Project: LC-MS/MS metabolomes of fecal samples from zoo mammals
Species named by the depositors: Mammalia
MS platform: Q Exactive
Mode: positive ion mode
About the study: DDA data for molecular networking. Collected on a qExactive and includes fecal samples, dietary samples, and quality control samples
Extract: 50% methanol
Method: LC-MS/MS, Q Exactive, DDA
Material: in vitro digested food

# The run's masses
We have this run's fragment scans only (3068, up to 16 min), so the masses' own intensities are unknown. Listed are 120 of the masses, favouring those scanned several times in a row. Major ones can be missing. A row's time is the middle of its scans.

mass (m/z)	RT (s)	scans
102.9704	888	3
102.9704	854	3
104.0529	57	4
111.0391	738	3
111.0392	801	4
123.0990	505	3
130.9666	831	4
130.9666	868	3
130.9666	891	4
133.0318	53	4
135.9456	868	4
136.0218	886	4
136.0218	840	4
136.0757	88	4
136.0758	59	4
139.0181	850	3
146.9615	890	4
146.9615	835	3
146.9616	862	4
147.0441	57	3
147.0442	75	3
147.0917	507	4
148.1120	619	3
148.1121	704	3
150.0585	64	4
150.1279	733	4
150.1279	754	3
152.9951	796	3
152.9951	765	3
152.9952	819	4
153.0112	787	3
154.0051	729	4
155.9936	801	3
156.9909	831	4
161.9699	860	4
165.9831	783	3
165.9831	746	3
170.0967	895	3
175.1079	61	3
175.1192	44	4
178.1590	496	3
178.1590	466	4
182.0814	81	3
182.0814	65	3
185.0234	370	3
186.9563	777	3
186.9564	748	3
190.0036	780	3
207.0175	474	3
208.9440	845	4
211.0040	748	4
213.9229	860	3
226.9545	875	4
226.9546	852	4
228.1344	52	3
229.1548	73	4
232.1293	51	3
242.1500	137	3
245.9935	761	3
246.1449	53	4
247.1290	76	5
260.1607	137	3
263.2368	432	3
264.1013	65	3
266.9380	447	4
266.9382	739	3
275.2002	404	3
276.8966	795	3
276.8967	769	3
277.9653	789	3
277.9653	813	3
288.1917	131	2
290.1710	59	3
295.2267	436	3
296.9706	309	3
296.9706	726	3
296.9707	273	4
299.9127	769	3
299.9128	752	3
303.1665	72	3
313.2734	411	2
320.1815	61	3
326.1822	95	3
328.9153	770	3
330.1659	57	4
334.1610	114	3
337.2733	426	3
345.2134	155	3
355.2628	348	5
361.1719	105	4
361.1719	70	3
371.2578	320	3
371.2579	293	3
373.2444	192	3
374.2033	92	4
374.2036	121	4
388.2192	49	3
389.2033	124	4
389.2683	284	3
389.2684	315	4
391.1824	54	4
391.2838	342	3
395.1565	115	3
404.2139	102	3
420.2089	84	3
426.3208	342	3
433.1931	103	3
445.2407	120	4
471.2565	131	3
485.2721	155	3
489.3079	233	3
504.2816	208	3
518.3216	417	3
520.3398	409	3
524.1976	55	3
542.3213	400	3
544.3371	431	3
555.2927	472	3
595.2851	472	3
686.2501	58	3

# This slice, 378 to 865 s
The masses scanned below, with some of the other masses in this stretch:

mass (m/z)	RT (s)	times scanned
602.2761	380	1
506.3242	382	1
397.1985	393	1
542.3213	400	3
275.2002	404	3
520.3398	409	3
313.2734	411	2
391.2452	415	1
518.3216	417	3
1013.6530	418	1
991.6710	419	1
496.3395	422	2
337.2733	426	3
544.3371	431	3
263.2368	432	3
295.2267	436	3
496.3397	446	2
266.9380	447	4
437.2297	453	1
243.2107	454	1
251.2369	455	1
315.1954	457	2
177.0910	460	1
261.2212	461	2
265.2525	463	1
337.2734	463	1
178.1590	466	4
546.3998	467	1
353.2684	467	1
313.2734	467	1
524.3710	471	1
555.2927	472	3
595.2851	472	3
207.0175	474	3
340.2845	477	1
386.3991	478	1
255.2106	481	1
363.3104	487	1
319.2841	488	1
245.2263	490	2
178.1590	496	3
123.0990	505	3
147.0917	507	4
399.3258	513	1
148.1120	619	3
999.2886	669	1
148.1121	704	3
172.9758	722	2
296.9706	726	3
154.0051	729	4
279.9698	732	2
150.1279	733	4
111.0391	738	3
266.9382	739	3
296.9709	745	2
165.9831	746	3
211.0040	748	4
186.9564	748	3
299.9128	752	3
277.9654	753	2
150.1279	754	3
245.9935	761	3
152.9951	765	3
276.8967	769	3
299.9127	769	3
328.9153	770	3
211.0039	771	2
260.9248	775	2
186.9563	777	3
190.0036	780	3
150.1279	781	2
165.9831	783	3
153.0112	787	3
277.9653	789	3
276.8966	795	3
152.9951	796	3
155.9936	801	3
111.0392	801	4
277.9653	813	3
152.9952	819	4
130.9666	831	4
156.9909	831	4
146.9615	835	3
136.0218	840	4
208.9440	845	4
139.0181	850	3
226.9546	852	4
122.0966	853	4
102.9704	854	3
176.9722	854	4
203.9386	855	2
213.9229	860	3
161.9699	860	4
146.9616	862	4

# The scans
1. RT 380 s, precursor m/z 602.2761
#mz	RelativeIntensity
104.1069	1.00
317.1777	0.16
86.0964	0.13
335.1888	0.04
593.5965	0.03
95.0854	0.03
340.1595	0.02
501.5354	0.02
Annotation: Fragments with one fitting formula: 104.1069 C5H14NO+, 86.0964 C5H12N+. Often a marker: 104.1069 (choline); isomers are possible. No formula scored well. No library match.

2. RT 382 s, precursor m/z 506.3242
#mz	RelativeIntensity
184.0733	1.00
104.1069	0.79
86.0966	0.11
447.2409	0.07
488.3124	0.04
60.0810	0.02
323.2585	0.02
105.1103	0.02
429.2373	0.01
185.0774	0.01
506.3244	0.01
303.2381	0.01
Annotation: Fragments are those of a lysophosphatidylcholine. Mass fits LPC 17:2, C25H48NO7P, as [M+H]+. The chain is known only by its carbons and double bonds.
Assigned peaks: 506.3244 C25H49NO7P+ precursor | 184.0733 C5H15NO4P+ | 104.1069 C5H14NO+ | 86.0966 C5H12N+

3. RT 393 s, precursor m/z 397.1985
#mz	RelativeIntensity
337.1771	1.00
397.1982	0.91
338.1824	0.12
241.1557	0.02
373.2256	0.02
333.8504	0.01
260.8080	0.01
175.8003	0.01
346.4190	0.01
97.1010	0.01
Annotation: The ion is C22H30NaO5+.
Assigned peaks: 397.1982 C22H30NaO5+ precursor | 337.1771 C20H26NaO3+

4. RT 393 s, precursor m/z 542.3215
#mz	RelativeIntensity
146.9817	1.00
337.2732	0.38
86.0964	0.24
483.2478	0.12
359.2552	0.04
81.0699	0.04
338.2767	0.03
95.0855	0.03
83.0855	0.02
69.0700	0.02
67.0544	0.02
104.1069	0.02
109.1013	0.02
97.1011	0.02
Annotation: C26H50NNaO7P+; most likely C26H50NO7P as [M+Na]+. No structure assigned.
Assigned peaks: 483.2478 C23H41NaO7P+ | 359.2552 C21H36NaO3+ | 337.2732 C21H37O3+ | 146.9817 C2H5NaO4P+ | 86.0964 C5H12N+ | 81.0699 C6H9+

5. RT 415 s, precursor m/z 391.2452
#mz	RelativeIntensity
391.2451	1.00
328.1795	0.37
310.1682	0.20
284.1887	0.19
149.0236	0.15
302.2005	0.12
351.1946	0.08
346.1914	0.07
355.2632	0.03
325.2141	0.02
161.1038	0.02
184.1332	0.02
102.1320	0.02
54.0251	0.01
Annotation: The ion is C21H36NaO5+. This ion alone may not settle the call.

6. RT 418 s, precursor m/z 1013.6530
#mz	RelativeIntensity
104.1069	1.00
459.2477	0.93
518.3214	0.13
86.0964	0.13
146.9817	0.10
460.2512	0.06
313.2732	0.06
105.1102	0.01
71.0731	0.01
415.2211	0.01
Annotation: The ion is C48H100N2NaO14P2+. Likely class: Glycerophospholipids.
Assigned peaks: 518.3214 C24H50NNaO7P+ | 146.9817 C2H5NaO4P+ | 104.1069 C5H14NO+ | 86.0964 C5H12N+

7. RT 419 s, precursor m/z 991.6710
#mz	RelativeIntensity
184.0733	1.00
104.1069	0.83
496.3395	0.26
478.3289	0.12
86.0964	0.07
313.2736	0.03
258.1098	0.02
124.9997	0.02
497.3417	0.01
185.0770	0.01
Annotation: The ion is C48H101N2O14P2+. Likely class: Glycerophospholipids.
Assigned peaks: 496.3395 C24H51NO7P+ | 478.3289 C24H49NO6P+ | 184.0733 C5H15NO4P+ | 104.1069 C5H14NO+ | 86.0964 C5H12N+

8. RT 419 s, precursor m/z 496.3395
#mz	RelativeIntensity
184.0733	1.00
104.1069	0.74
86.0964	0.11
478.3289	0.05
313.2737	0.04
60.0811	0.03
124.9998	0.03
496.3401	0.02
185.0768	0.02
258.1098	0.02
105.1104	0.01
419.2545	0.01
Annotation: Level 3: LPC 16:0 | C24H50NO7P | [M+H]+.
Assigned peaks: 496.3401 C24H51NO7P+ precursor | 478.3289 C24H49NO6P+ | 184.0733 C5H15NO4P+ | 104.1069 C5H14NO+ | 86.0964 C5H12N+

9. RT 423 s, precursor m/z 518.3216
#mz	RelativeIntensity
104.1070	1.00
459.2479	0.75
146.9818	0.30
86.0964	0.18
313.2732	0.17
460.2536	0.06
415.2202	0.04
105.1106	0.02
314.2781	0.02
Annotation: Elutes with scan 8, and the two masses fit one molecule, C24H50NO7P, as [M+H]+ there and [M+Na]+ here. C24H50NO7P, seen as [M+Na]+: LPC 16:0. The spectrum gives chain length, not branching or attachment site. Compound class: lysophosphatidylcholine.
Assigned peaks: 459.2479 C21H41NaO7P+ | 313.2732 C19H37O3+ | 146.9818 C2H5NaO4P+ | 104.1070 C5H14NO+ | 86.0964 C5H12N+

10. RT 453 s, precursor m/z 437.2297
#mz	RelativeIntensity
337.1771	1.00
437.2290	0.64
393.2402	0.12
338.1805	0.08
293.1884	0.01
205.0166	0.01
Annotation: Tentative composition C25H34NaO5+.
Assigned peaks: 437.2290 C25H34NaO5+ precursor | 393.2402 C24H34NaO3+ | 337.1771 C20H26NaO3+

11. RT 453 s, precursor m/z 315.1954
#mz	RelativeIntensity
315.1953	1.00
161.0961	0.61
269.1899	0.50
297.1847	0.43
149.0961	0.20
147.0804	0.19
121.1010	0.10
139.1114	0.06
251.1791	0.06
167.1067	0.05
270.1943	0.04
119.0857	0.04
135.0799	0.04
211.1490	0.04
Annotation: The ion is C20H27O3+.
Assigned peaks: 315.1953 C20H27O3+ precursor | 297.1847 C20H25O2+ | 269.1899 C19H25O+ | 251.1791 C19H23+ | 211.1490 C16H19+ | 167.1067 C10H15O2+ | 161.0961 C11H13O+ | 149.0961 C10H13O+ | 147.0804 C10H11O+ | 139.1114 C9H15O+ | 135.0799 C9H11O+ | 121.1010 C9H13+ | 119.0857 C9H11+

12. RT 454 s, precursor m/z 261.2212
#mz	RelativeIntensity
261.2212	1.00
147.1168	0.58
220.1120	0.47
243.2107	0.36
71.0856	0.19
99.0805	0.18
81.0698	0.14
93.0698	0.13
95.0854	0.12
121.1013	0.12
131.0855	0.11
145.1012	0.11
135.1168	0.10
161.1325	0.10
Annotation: The ion is C18H29O+. Likely class: Fatty Acyls.
Assigned peaks: 261.2212 C18H29O+ precursor | 243.2107 C18H27+ | 161.1325 C12H17+ | 147.1168 C11H15+ | 145.1012 C11H13+ | 135.1168 C10H15+ | 131.0855 C10H11+ | 121.1013 C9H13+ | 99.0805 C6H11O+ | 95.0854 C7H11+ | 93.0698 C7H9+ | 81.0698 C6H9+ | 71.0856 C5H11+

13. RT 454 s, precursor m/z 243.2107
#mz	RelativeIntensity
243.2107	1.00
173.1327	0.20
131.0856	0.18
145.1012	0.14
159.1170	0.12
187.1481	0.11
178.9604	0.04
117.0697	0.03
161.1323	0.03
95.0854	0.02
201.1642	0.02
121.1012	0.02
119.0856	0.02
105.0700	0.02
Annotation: The ion is C18H27+.
Assigned peaks: 243.2107 C18H27+ precursor | 201.1642 C15H21+ | 187.1481 C14H19+ | 173.1327 C13H17+ | 161.1323 C12H17+ | 159.1170 C12H15+ | 145.1012 C11H13+ | 131.0856 C10H11+ | 121.1012 C9H13+ | 119.0856 C9H11+ | 117.0697 C9H9+ | 105.0700 C8H9+ | 95.0854 C7H11+

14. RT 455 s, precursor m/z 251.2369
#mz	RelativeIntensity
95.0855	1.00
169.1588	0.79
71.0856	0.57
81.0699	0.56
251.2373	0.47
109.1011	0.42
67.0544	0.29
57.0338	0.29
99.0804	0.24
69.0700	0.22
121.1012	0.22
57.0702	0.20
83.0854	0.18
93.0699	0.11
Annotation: The ion is C17H31O+. Likely class: Organooxygen compounds.
Assigned peaks: 251.2373 C17H31O+ precursor | 169.1588 C11H21O+ | 121.1012 C9H13+ | 109.1011 C8H13+ | 99.0804 C6H11O+ | 95.0855 C7H11+ | 93.0699 C7H9+ | 83.0854 C6H11+ | 81.0699 C6H9+ | 71.0856 C5H11+ | 69.0700 C5H9+ | 67.0544 C5H7+ | 57.0702 C4H9+ | 57.0338 C3H5O+

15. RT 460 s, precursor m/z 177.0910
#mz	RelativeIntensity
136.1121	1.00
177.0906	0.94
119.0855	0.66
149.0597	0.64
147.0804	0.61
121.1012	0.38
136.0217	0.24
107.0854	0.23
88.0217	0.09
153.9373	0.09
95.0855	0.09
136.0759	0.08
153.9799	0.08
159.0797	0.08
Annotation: The ion is C11H13O2+.
Assigned peaks: 177.0906 C11H13O2+ precursor | 159.0797 C11H11O+ | 149.0597 C9H9O2+ | 147.0804 C10H11O+ | 121.1012 C9H13+ | 119.0855 C9H11+ | 107.0854 C8H11+ | 95.0855 C7H11+

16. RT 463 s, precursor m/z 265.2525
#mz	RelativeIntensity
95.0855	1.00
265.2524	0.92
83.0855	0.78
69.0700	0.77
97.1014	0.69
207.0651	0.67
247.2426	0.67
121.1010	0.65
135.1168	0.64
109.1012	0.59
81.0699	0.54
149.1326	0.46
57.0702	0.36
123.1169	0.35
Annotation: Lipid FA 18:1 (C18H34O2, [M+H-H2O]+), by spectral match. Double-bond position and branching are not determined.
Assigned peaks: 265.2524 C18H33O+ precursor | 247.2426 C18H31+ | 149.1326 C11H17+ | 135.1168 C10H15+ | 123.1169 C9H15+ | 121.1010 C9H13+ | 109.1012 C8H13+ | 97.1014 C7H13+ | 95.0855 C7H11+ | 83.0855 C6H11+ | 81.0699 C6H9+ | 69.0700 C5H9+ | 57.0702 C4H9+

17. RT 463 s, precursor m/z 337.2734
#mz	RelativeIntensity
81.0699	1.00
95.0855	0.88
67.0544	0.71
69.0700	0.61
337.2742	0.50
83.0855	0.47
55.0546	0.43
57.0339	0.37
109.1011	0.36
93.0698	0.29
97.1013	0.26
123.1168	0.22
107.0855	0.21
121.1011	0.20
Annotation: Lipid MG 18:2 (C21H38O4, [M+H-H2O]+); chains and positions are not fixed.
Assigned peaks: 337.2742 C21H37O3+ precursor | 123.1168 C9H15+ | 121.1011 C9H13+ | 109.1011 C8H13+ | 107.0855 C8H11+ | 97.1013 C7H13+ | 95.0855 C7H11+ | 93.0698 C7H9+ | 83.0855 C6H11+ | 81.0699 C6H9+ | 69.0700 C5H9+ | 67.0544 C5H7+ | 57.0339 C3H5O+ | 55.0546 C4H7+

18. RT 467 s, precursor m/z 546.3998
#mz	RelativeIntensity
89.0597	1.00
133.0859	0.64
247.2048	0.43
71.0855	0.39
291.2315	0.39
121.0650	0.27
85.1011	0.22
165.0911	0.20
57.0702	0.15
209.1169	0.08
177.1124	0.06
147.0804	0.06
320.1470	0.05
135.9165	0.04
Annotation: C29H56NO8+; most likely C29H52O8 as [M+NH4]+. No structure assigned. Likely class: Phenol ethers.
Ranked candidates for C29H52O8 [M+NH4]+: CCCCCCCCCc1ccc(OCCOCCOCCOCCOCCOCCOCCO)cc1: 0.49 | CCCCCCC(C)(C)c1ccc(OCCOCCOCCOCCOCCOCCOCCO)cc1: 0.06 | CCC(C)CCC(CC)c1ccc(OCCOCCOCCOCCOCCOCCOCCO)cc1: 0.05 | CC(C)CCCCCCc1ccc(OCCOCCOCCOCCOCCOCCOCCO)cc1: 0.03 | something else: 0.37
Assigned peaks: 291.2315 C19H31O2+ | 247.2048 C17H27O+ | 209.1169 C12H17O3+ | 165.0911 C10H13O2+ | 147.0804 C10H11O+ | 121.0650 C8H9O+ | 85.1011 C6H13+ | 71.0855 C5H11+ | 57.0702 C4H9+

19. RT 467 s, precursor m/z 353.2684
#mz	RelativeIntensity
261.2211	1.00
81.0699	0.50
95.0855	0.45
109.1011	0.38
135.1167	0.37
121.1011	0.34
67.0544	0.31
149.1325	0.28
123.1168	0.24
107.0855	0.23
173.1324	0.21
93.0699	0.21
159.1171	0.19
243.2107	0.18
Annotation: Lipid MG 18:3 (C21H36O4, [M+H]+); chains and positions are not fixed.
Assigned peaks: 261.2211 C18H29O+ | 243.2107 C18H27+ | 173.1324 C13H17+ | 159.1171 C12H15+ | 149.1325 C11H17+ | 135.1167 C10H15+ | 123.1168 C9H15+ | 121.1011 C9H13+ | 109.1011 C8H13+ | 107.0855 C8H11+ | 95.0855 C7H11+ | 93.0699 C7H9+ | 81.0699 C6H9+ | 67.0544 C5H7+

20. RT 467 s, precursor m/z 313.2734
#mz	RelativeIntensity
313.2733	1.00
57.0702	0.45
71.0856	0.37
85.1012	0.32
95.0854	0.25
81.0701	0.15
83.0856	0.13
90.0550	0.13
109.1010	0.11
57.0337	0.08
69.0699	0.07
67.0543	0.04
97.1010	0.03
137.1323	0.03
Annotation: The ion is C19H37O3+. Likely class: Glycerolipids.
Assigned peaks: 313.2733 C19H37O3+ precursor | 137.1323 C10H17+ | 109.1010 C8H13+ | 97.1010 C7H13+ | 95.0854 C7H11+ | 85.1012 C6H13+ | 83.0856 C6H11+ | 81.0701 C6H9+ | 71.0856 C5H11+ | 69.0699 C5H9+ | 67.0543 C5H7+ | 57.0702 C4H9+ | 57.0337 C3H5O+

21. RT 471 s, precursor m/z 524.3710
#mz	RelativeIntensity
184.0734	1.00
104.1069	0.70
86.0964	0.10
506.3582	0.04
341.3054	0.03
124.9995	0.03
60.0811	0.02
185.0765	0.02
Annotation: [M+H]+ of LPC 18:0, C26H54NO7P (rule-based lipid annotation).
Assigned peaks: 184.0734 C5H15NO4P+ | 104.1069 C5H14NO+ | 86.0964 C5H12N+

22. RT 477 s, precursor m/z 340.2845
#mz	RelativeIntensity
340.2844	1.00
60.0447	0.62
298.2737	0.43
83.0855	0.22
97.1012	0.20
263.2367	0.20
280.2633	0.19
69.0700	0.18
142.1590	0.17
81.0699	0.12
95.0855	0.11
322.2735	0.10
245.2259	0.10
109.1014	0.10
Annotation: The ion is C20H38NO3+.
Assigned peaks: 340.2844 C20H38NO3+ precursor | 322.2735 C20H36NO2+ | 298.2737 C18H36NO2+ | 280.2633 C18H34NO+ | 263.2367 C18H31O+ | 245.2259 C18H29+ | 142.1590 C9H20N+ | 109.1014 C8H13+ | 97.1012 C7H13+ | 95.0855 C7H11+ | 83.0855 C6H11+ | 81.0699 C6H9+ | 69.0700 C5H9+ | 60.0447 C2H6NO+

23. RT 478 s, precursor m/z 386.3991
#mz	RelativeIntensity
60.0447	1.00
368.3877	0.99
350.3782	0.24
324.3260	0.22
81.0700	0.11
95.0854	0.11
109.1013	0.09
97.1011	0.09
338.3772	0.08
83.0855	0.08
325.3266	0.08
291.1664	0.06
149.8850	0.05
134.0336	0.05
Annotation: C24H52NO2+; most likely C24H51NO2 as [M+H]+. No structure assigned.
Assigned peaks: 368.3877 C24H50NO+ | 350.3782 C24H48N+ | 338.3772 C23H48N+ | 324.3260 C21H42NO+ | 109.1013 C8H13+ | 97.1011 C7H13+ | 95.0854 C7H11+ | 83.0855 C6H11+ | 81.0700 C6H9+ | 60.0447 C2H6NO+

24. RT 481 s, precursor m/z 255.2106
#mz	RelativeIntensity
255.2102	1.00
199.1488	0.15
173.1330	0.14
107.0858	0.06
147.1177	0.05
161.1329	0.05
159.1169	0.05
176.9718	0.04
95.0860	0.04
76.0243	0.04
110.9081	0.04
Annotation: The ion is C19H27+.
Assigned peaks: 255.2102 C19H27+ precursor | 199.1488 C15H19+ | 173.1330 C13H17+ | 161.1329 C12H17+ | 159.1169 C12H15+ | 147.1177 C11H15+ | 107.0858 C8H11+ | 95.0860 C7H11+

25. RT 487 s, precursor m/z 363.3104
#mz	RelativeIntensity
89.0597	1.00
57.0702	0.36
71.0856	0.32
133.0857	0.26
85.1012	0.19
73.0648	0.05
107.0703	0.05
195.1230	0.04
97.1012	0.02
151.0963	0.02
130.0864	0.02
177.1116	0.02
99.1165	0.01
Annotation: [M+H]+, C20H42O5, CCCCCCCCCCCCOCCOCCOCCOCCO, 3,6,9,12-Tetraoxatetracosan-1-ol [level 2] Chain, branch and double-bond positions are not determined.
Assigned peaks: 195.1230 C8H19O5+ | 151.0963 C6H15O4+ | 107.0703 C4H11O3+ | 99.1165 C7H15+ | 97.1012 C7H13+ | 85.1012 C6H13+ | 73.0648 C4H9O+ | 71.0856 C5H11+ | 57.0702 C4H9+

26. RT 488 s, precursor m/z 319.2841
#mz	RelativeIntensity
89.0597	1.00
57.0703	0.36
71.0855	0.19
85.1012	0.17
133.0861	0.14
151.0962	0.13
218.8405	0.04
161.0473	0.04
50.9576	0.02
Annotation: Neutral formula C18H38O4 ([M+H]+); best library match Triethylene Glycol Monododecyl Ether, SMILES CCCCCCCCCCCCOCCOCCOCCO. Branching and double-bond position are not determined by this spectrum.
Assigned peaks: 151.0962 C6H15O4+ | 85.1012 C6H13+ | 71.0855 C5H11+ | 57.0703 C4H9+

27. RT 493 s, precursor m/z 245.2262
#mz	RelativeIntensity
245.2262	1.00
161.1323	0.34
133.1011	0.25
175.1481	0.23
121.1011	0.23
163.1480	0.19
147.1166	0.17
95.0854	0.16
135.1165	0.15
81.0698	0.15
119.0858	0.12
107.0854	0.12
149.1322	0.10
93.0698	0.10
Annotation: The ion is C18H29+.
Assigned peaks: 245.2262 C18H29+ precursor | 175.1481 C13H19+ | 163.1480 C12H19+ | 161.1323 C12H17+ | 149.1322 C11H17+ | 147.1166 C11H15+ | 135.1165 C10H15+ | 133.1011 C10H13+ | 121.1011 C9H13+ | 119.0858 C9H11+ | 107.0854 C8H11+ | 95.0854 C7H11+ | 93.0698 C7H9+ | 81.0698 C6H9+

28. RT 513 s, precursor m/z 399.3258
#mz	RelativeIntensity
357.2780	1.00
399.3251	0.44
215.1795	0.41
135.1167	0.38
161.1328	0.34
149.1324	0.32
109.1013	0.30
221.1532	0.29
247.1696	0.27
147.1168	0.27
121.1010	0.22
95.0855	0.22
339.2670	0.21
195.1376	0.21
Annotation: C27H43O2+; most likely C27H46O4 as [M+H-2H2O]+. No structure assigned. Likely class: Steroids and steroid derivatives.
Ranked candidates for C27H46O4 [M+H-2H2O]+: CC(C)OC(=O)CCC(C)C1CCC2C3CCC4CC(O)CCC4(C)C3CC(O)C12C (in silico): 0.07 | CCCOC(=O)CCC(C)C1CCC2C3CCC4CC(O)CCC4(C)C3CC(O)C12C: 0.07 | CC(C)OC1CCC2(C)C(C1)CC(O)C1C2CCC2(C)C(C(C)CCC(=O)O)CCC12: 0.05 | CC(C)OC1CC2CC(O)CCC2(C)C2CCC3(C)C(C(C)CCC(=O)O)CCC3C12: 0.03 | something else: 0.78
Assigned peaks: 399.3251 C27H43O2+ precursor | 357.2780 C24H37O2+ | 339.2670 C24H35O+ | 247.1696 C16H23O2+ | 221.1532 C14H21O2+ | 215.1795 C16H23+ | 195.1376 C12H19O2+ | 161.1328 C12H17+ | 149.1324 C11H17+ | 147.1168 C11H15+ | 135.1167 C10H15+ | 121.1010 C9H13+ | 109.1013 C8H13+ | 95.0855 C7H11+

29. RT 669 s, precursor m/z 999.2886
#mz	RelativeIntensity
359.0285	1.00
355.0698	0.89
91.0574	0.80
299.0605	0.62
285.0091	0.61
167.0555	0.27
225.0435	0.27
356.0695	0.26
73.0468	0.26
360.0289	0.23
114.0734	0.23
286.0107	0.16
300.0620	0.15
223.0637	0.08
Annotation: Likely siloxane background ion.

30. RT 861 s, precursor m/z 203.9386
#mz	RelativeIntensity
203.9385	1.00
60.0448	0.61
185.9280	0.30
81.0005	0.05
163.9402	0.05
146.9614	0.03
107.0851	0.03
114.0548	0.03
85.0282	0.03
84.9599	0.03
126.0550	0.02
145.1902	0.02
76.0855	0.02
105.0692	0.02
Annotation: Likely inorganic or metal-containing ion. This scan alone may not settle the call.

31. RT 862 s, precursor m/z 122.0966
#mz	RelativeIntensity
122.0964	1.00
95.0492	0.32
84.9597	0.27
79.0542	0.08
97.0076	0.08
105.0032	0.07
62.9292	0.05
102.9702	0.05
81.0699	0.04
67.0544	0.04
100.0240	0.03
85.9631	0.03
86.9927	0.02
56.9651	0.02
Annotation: Tentative composition C8H12N+. The call may need more than this one scan.

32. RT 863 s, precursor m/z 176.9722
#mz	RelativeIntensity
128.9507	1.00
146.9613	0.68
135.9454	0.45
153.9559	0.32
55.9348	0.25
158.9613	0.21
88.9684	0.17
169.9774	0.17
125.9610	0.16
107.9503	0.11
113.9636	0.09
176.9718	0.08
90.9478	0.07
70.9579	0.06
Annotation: Likely inorganic or metal-containing ion.

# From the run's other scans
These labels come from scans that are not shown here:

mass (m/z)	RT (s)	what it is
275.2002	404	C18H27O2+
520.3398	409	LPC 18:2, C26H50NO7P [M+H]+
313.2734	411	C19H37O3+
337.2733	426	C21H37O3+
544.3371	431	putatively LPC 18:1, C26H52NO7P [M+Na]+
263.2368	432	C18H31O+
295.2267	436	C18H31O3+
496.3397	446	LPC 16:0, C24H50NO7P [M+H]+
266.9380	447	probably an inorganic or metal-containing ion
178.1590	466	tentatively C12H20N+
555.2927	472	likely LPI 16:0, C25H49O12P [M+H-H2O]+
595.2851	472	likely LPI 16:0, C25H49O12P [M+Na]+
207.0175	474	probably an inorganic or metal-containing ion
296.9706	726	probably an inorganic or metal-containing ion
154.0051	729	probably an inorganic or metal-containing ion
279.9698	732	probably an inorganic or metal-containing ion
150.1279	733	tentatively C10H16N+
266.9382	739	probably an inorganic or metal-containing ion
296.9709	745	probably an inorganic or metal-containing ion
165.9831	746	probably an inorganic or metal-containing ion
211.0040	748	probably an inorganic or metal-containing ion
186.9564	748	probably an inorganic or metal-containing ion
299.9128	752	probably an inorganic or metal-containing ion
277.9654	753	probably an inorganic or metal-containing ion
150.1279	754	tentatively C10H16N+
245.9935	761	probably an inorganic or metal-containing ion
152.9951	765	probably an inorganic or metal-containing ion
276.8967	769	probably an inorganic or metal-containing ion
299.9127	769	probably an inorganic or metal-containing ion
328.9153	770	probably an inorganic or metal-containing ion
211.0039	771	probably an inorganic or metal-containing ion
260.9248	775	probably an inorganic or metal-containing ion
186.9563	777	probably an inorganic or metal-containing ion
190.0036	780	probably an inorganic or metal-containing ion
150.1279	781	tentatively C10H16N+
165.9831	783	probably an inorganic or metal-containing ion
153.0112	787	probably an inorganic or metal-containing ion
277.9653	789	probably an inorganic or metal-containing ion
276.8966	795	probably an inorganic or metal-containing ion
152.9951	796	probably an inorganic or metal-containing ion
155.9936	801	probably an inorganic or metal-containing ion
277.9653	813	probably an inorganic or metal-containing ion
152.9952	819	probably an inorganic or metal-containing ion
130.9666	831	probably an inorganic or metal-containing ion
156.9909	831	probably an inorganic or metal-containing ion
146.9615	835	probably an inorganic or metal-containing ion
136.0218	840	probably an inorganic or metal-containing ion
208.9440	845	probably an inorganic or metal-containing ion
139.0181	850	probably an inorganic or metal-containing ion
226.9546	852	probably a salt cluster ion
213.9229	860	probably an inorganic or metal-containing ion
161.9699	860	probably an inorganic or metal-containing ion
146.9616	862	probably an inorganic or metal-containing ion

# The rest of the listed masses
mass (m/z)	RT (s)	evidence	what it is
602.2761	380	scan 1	unassigned
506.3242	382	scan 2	LPC 17:2, C25H48NO7P [M+H]+
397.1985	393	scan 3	C22H30NaO5+
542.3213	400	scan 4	probably C26H50NO7P [M+Na]+
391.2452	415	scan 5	probably C21H36NaO5+
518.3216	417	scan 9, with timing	probably [M+Na]+ of the molecule that gives 496.3395 (LPC 16:0)
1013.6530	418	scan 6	C48H100N2NaO14P2+
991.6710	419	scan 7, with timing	probably [2M+H]+ of the molecule that gives 496.3395 (LPC 16:0)
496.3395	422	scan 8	LPC 16:0, C24H50NO7P [M+H]+
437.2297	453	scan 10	tentatively C25H34NaO5+
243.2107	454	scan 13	C18H27+
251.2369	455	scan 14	C17H31O+
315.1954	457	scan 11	C20H27O3+
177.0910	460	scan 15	C11H13O2+
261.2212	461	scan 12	C18H29O+
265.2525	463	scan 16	putatively FA 18:1, C18H34O2 [M+H-H2O]+
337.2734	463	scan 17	MG 18:2, C21H38O4 [M+H-H2O]+
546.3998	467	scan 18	probably C29H52O8 [M+NH4]+
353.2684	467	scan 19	MG 18:3, C21H36O4 [M+H]+
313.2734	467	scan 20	C19H37O3+
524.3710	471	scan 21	LPC 18:0, C26H54NO7P [M+H]+
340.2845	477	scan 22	C20H38NO3+
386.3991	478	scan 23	probably C24H51NO2 [M+H]+
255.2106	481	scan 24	C19H27+
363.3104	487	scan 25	putatively 3,6,9,12-Tetraoxatetracosan-1-ol or an isomer, C20H42O5 [M+H]+, usually a lab contaminant
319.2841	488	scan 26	putatively Triethylene Glycol Monododecyl Ether or an isomer, C18H38O4 [M+H]+, usually a lab contaminant
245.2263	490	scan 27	C18H29+
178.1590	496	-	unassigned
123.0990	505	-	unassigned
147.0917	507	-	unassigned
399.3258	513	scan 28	probably C27H46O4 [M+H-2H2O]+
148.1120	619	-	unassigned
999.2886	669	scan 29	probably a siloxane background ion
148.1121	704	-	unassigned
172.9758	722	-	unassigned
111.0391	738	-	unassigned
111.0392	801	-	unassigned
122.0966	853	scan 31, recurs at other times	tentatively C8H12N+ (perhaps background, or a peak's tail)
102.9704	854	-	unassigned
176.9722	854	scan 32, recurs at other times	probably an inorganic or metal-containing ion (perhaps background, or a peak's tail)
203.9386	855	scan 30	probably an inorganic or metal-containing ion

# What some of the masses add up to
- At 422 s, 3 masses probably come from one molecule, LPC 16:0 (C24H50NO7P): 496.3395 [M+H]+, 518.3216 [M+Na]+ and 991.6710 [2M+H]+.